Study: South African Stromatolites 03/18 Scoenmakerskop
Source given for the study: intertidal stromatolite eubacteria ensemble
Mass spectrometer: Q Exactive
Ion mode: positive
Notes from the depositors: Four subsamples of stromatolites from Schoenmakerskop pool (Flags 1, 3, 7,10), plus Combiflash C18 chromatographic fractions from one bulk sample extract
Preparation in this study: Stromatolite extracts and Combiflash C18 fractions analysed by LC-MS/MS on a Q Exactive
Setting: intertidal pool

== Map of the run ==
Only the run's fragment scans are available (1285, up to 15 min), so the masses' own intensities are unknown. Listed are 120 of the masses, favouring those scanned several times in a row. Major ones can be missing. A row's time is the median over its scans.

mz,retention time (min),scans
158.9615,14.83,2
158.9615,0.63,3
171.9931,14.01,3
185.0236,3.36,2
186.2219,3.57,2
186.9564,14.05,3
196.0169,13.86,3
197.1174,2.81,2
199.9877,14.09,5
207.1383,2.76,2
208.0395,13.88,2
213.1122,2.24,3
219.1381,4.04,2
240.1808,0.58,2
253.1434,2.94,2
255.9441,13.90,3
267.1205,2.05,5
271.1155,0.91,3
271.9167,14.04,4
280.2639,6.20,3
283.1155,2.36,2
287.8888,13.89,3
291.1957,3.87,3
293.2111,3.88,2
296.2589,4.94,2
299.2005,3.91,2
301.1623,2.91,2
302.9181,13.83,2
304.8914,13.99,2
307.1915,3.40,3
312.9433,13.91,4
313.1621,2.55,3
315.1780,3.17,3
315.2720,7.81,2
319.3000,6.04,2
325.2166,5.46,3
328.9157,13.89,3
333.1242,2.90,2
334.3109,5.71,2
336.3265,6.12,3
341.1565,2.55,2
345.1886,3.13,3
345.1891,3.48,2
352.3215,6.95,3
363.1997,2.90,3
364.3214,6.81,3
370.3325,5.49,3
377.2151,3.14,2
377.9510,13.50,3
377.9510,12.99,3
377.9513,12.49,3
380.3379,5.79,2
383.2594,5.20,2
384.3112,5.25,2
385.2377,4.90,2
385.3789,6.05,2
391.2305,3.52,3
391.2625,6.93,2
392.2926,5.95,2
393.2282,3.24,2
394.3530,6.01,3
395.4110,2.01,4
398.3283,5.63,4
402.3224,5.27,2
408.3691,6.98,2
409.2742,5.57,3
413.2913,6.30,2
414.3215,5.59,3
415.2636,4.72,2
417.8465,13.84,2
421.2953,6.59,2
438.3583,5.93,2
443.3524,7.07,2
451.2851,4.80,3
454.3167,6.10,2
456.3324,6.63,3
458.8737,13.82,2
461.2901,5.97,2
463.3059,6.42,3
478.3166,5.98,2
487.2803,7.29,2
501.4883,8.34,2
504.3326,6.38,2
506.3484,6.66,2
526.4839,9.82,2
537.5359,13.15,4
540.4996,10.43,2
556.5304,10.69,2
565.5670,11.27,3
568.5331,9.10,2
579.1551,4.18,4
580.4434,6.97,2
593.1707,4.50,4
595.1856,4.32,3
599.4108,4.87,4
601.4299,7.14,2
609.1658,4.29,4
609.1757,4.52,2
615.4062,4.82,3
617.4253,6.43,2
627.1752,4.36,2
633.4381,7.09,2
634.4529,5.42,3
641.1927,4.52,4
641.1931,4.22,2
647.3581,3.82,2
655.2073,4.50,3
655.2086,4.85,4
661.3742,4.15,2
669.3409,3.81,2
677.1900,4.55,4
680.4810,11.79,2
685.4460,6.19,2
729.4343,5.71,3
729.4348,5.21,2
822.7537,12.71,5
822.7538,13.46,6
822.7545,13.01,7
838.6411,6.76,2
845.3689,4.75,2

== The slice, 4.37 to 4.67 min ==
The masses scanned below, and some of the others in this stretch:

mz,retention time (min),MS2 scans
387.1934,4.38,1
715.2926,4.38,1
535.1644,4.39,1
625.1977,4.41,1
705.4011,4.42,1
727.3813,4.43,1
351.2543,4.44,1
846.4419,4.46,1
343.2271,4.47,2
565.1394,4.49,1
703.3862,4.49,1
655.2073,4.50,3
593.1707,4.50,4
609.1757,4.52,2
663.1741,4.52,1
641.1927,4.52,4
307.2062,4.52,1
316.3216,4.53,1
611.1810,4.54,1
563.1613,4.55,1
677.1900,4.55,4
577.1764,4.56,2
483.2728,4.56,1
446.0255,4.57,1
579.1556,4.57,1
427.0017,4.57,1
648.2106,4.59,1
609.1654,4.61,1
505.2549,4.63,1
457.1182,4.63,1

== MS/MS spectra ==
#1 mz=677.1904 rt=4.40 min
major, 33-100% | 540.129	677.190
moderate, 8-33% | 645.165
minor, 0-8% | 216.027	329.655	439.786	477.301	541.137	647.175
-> Ion C39H30N2NaO8+, likely [M+Na]+ of C39H30N2O8; structure open. Another ion of the same compound would help confirm this.
Peak formulas, by exact mass:
540.129: C31H21N2NaO6+•
645.165: C38H26N2NaO7+
677.190: precursor

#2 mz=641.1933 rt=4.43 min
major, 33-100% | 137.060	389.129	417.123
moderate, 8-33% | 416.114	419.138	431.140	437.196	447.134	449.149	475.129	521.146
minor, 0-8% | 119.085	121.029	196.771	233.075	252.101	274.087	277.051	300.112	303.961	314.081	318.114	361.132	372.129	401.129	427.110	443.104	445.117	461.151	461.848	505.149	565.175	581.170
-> Ion formula probably C38H29N2O8+.
Peak formulas, by exact mass:
119.085: C9H11+
121.029: C7H5O2+
137.060: C8H9O2+
252.101: C16H14NO2+
314.081: C20H12NO3+
318.114: C20H16NO3+
389.129: C26H17N2O2+
401.129: C27H17N2O2+
416.114: C24H18NO6+
417.123: C27H17N2O3+
419.138: C27H19N2O3+
427.110: C28H15N2O3+
431.140: C28H19N2O3+
443.104: C28H15N2O4+
445.117: C28H17N2O4+
447.134: C28H19N2O4+
449.149: C28H21N2O4+
461.151: C29H21N2O4+
475.129: C29H19N2O5+
581.170: C36H25N2O6+

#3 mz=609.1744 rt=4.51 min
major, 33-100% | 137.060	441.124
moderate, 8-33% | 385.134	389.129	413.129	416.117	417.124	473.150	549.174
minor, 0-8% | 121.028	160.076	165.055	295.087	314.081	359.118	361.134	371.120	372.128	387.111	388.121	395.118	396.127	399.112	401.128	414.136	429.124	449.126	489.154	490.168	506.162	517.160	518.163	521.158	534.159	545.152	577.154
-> Candidate ion formulas, none certain: C27H33N2O12S+, score 0.08.

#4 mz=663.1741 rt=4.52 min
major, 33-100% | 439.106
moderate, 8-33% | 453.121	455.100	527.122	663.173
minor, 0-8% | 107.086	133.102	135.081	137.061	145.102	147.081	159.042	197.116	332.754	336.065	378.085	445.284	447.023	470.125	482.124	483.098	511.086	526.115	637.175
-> Candidate ion formulas, none certain: C38H28N2NaO8+, score 0.08.

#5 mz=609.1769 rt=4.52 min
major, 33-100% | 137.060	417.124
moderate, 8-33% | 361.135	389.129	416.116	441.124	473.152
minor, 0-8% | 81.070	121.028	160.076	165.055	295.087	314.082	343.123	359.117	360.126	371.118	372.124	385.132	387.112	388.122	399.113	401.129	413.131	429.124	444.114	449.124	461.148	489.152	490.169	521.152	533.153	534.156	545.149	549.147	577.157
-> Candidate ion formulas, none certain: C23H33N2O17+, score 0.17.

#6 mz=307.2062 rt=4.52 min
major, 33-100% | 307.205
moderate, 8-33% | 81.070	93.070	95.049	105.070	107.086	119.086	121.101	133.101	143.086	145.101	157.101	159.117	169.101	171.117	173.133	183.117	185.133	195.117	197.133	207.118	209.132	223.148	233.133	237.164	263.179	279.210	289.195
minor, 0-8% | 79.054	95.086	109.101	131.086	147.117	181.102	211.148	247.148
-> Ion formula probably C22H27O+.
Peak formulas, by exact mass:
79.054: C6H7+
81.070: C6H9+
93.070: C7H9+
95.049: C6H7O+
95.086: C7H11+
105.070: C8H9+
107.086: C8H11+
109.101: C8H13+
119.086: C9H11+
121.101: C9H13+
131.086: C10H11+
133.101: C10H13+
143.086: C11H11+
145.101: C11H13+
147.117: C11H15+
157.101: C12H13+
159.117: C12H15+
169.101: C13H13+
171.117: C13H15+
173.133: C13H17+
181.102: C14H13+
183.117: C14H15+
185.133: C14H17+
195.117: C15H15+
197.133: C15H17+
209.132: C16H17+
211.148: C16H19+
223.148: C17H19+
233.133: C18H17+
237.164: C18H21+
247.148: C19H19+
263.179: C20H23+
289.195: C22H25+
307.205: precursor

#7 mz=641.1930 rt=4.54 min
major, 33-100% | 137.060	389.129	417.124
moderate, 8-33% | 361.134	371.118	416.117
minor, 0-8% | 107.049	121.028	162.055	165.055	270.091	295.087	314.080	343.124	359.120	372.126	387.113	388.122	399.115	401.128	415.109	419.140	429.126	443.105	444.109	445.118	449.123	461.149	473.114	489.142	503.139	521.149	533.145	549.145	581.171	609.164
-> Ion formula probably C38H29N2O8+.
Peak formulas, by exact mass:
121.028: C7H5O2+
137.060: C8H9O2+
165.055: C9H9O3+
295.087: C20H11N2O+
361.134: C25H17N2O+
371.118: C26H15N2O+
387.113: C26H15N2O2+
389.129: C26H17N2O2+
399.115: C27H15N2O2+
416.117: C27H16N2O3+•
417.124: C27H17N2O3+
473.114: C29H17N2O5+
521.149: C34H21N2O4+
549.145: C35H21N2O5+

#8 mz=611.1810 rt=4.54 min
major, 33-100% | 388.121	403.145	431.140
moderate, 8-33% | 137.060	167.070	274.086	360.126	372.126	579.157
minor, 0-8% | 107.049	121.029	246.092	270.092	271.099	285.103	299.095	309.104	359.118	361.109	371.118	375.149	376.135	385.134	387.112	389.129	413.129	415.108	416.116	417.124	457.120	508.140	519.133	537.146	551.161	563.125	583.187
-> Ion formula probably C37H27N2O7+. Another ion of the same compound would help confirm this.
Peak formulas, by exact mass:
121.029: C7H5O2+
137.060: C8H9O2+
167.070: C9H11O3+
274.086: C18H12NO2+
359.118: C25H15N2O+
360.126: C25H16N2O+•
371.118: C26H15N2O+
372.126: C26H16N2O+•
375.149: C26H19N2O+
387.112: C26H15N2O2+
388.121: C26H16N2O2+•
403.145: C27H19N2O2+
431.140: C28H19N2O3+
551.161: C35H23N2O5+
579.157: C36H23N2O6+

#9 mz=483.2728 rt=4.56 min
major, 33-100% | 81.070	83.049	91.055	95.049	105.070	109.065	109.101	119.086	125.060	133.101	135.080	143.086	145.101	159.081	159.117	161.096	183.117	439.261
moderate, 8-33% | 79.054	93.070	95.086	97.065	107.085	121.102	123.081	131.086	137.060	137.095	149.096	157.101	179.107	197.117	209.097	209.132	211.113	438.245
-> Candidate ion formulas, none certain: C22H44O9P+, score 0.59; C29H39O6+, score 0.11. The first would be C22H43O9P as [M+H]+. Under C22H44O9P+: fragments: 211.113 C15H15O+, 209.132 C16H17+, 209.097 C15H13O+, 197.117 C11H17O3+, 183.117 C14H15+, 179.107 C11H15O2+, 161.096 C11H13O+, 159.117 C12H15+, 159.081 C11H11O+, 157.101 C12H13+, 149.096 C10H13O+, 145.101 C11H13+, 143.086 C11H11+, 137.095 C9H13O+, 137.060 C8H9O2+, 135.080 C9H11O+, 133.101 C10H13+, 131.086 C10H11+, 125.060 C7H9O2+, 123.081 C8H11O+, 121.102 C9H13+, 119.086 C9H11+, 109.101 C8H13+, 109.065 C7H9O+, 107.085 C8H11+, 105.070 C8H9+, 97.065 C6H9O+, 95.086 C7H11+, 95.049 C6H7O+, 93.070 C7H9+, 91.055 C7H7+, 83.049 C5H7O+, 81.070 C6H9+, 79.054 C6H7+.

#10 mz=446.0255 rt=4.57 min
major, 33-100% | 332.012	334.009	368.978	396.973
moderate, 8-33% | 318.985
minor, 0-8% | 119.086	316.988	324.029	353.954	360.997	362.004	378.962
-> Candidate ion formulas, none certain: C24H13ClNO4S+, score 0.12.

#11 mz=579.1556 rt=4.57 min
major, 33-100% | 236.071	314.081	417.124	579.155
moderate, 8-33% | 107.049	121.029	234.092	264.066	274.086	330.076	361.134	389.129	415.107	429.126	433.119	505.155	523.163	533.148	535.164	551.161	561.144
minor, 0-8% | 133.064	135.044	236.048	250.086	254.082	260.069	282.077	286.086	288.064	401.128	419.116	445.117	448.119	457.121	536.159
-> Ion C36H23N2O6+, likely [M+H]+ of C36H22N2O6; structure open.
Peak formulas, by exact mass:
107.049: C7H7O+
121.029: C7H5O2+
133.064: C9H9O+
135.044: C8H7O2+
234.092: C16H12NO+
236.071: C15H10NO2+
250.086: C16H12NO2+
254.082: C15H12NO3+
264.066: C16H10NO3+
274.086: C18H12NO2+
282.077: C16H12NO4+
286.086: C19H12NO2+
314.081: C20H12NO3+
330.076: C20H12NO4+
361.134: C25H17N2O+
389.129: C26H17N2O2+
401.128: C27H17N2O2+
415.107: C27H15N2O3+
417.124: C27H17N2O3+
429.126: C28H17N2O3+
433.119: C27H17N2O4+
445.117: C28H17N2O4+
448.119: C28H18NO5+
505.155: C34H21N2O3+
523.163: C34H23N2O4+
533.148: C35H21N2O4+
535.164: C35H23N2O4+
551.161: C35H23N2O5+
561.144: C36H21N2O5+
579.155: precursor

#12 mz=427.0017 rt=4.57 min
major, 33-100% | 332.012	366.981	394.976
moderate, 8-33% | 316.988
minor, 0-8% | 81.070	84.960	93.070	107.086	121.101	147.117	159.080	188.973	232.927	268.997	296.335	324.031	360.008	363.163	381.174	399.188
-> Losses from the precursor: CH4O to 394.976, C2H4O2 to 366.981.

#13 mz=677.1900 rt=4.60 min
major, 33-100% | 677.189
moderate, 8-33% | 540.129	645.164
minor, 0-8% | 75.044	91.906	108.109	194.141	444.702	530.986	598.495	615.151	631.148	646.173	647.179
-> Ion formula probably C39H30N2NaO8+. Another ion of the same compound would help confirm this.
Peak formulas, by exact mass:
75.044: C3H7O2+
540.129: C31H21N2NaO6+•
615.151: C37H24N2NaO6+
631.148: C37H24N2NaO7+
645.164: C38H26N2NaO7+
647.179: C38H28N2NaO7+
677.189: precursor

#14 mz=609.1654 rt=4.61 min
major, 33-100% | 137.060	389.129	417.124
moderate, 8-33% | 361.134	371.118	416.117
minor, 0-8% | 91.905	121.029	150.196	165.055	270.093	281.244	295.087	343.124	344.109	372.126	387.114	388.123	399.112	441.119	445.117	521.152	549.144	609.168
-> Candidate ion formulas, none certain: C24H33O18+, score 0.67. The first would be C24H32O18 as [M+H]+. Under C24H33O18+: fragments: 445.117 C15H25O15+, 417.124 C14H25O14+, 399.112 C14H23O13+, 389.129 C13H25O13+, 387.114 C13H23O13+, 371.118 C13H23O12+, 361.134 C12H25O12+, 343.124 C12H23O11+, 165.055 C9H9O3+, 137.060 C8H9O2+.

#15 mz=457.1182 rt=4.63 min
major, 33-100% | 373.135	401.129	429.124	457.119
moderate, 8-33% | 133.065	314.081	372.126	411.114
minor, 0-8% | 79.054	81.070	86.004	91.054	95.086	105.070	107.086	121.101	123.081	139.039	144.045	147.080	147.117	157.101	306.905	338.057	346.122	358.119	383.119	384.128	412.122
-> Ion C29H17N2O4+, likely [M+H]+ of C29H16N2O4; structure open.
Peak formulas, by exact mass:
144.045: C9H6NO+
314.081: C20H12NO3+
373.135: C26H17N2O+
383.119: C27H15N2O+
401.129: C27H17N2O2+
411.114: C28H15N2O2+
429.124: C28H17N2O3+
457.119: precursor

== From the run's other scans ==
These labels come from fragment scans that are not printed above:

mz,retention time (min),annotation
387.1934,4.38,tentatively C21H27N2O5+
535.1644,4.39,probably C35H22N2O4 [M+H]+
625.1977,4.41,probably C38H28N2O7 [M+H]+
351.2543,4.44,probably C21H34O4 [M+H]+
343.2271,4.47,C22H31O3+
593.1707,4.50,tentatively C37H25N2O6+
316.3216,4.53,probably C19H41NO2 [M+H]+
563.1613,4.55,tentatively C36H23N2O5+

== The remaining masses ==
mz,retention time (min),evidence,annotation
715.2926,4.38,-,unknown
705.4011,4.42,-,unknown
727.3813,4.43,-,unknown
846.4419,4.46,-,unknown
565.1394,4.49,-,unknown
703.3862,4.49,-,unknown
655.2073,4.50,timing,probably [M+H]+ of the molecule that gives 677.1900 (C39H30N2O8)
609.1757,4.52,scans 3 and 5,unknown
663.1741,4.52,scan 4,unknown
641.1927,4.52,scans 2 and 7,tentatively C38H29N2O8+
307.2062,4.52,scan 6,tentatively C22H27O+
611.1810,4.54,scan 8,tentatively C37H27N2O7+
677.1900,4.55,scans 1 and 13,probably C39H30N2O8 [M+Na]+
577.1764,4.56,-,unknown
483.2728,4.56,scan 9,unknown
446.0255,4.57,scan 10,unknown
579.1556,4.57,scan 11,probably C36H22N2O6 [M+H]+
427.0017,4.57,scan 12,unknown
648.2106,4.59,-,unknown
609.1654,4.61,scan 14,unknown
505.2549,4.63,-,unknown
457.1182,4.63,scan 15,probably C29H16N2O4 [M+H]+

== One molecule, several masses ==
- At 4.55 min, 2 masses probably come from one molecule, C39H30N2O8: 677.1900 [M+Na]+ and 655.2073 [M+H]+.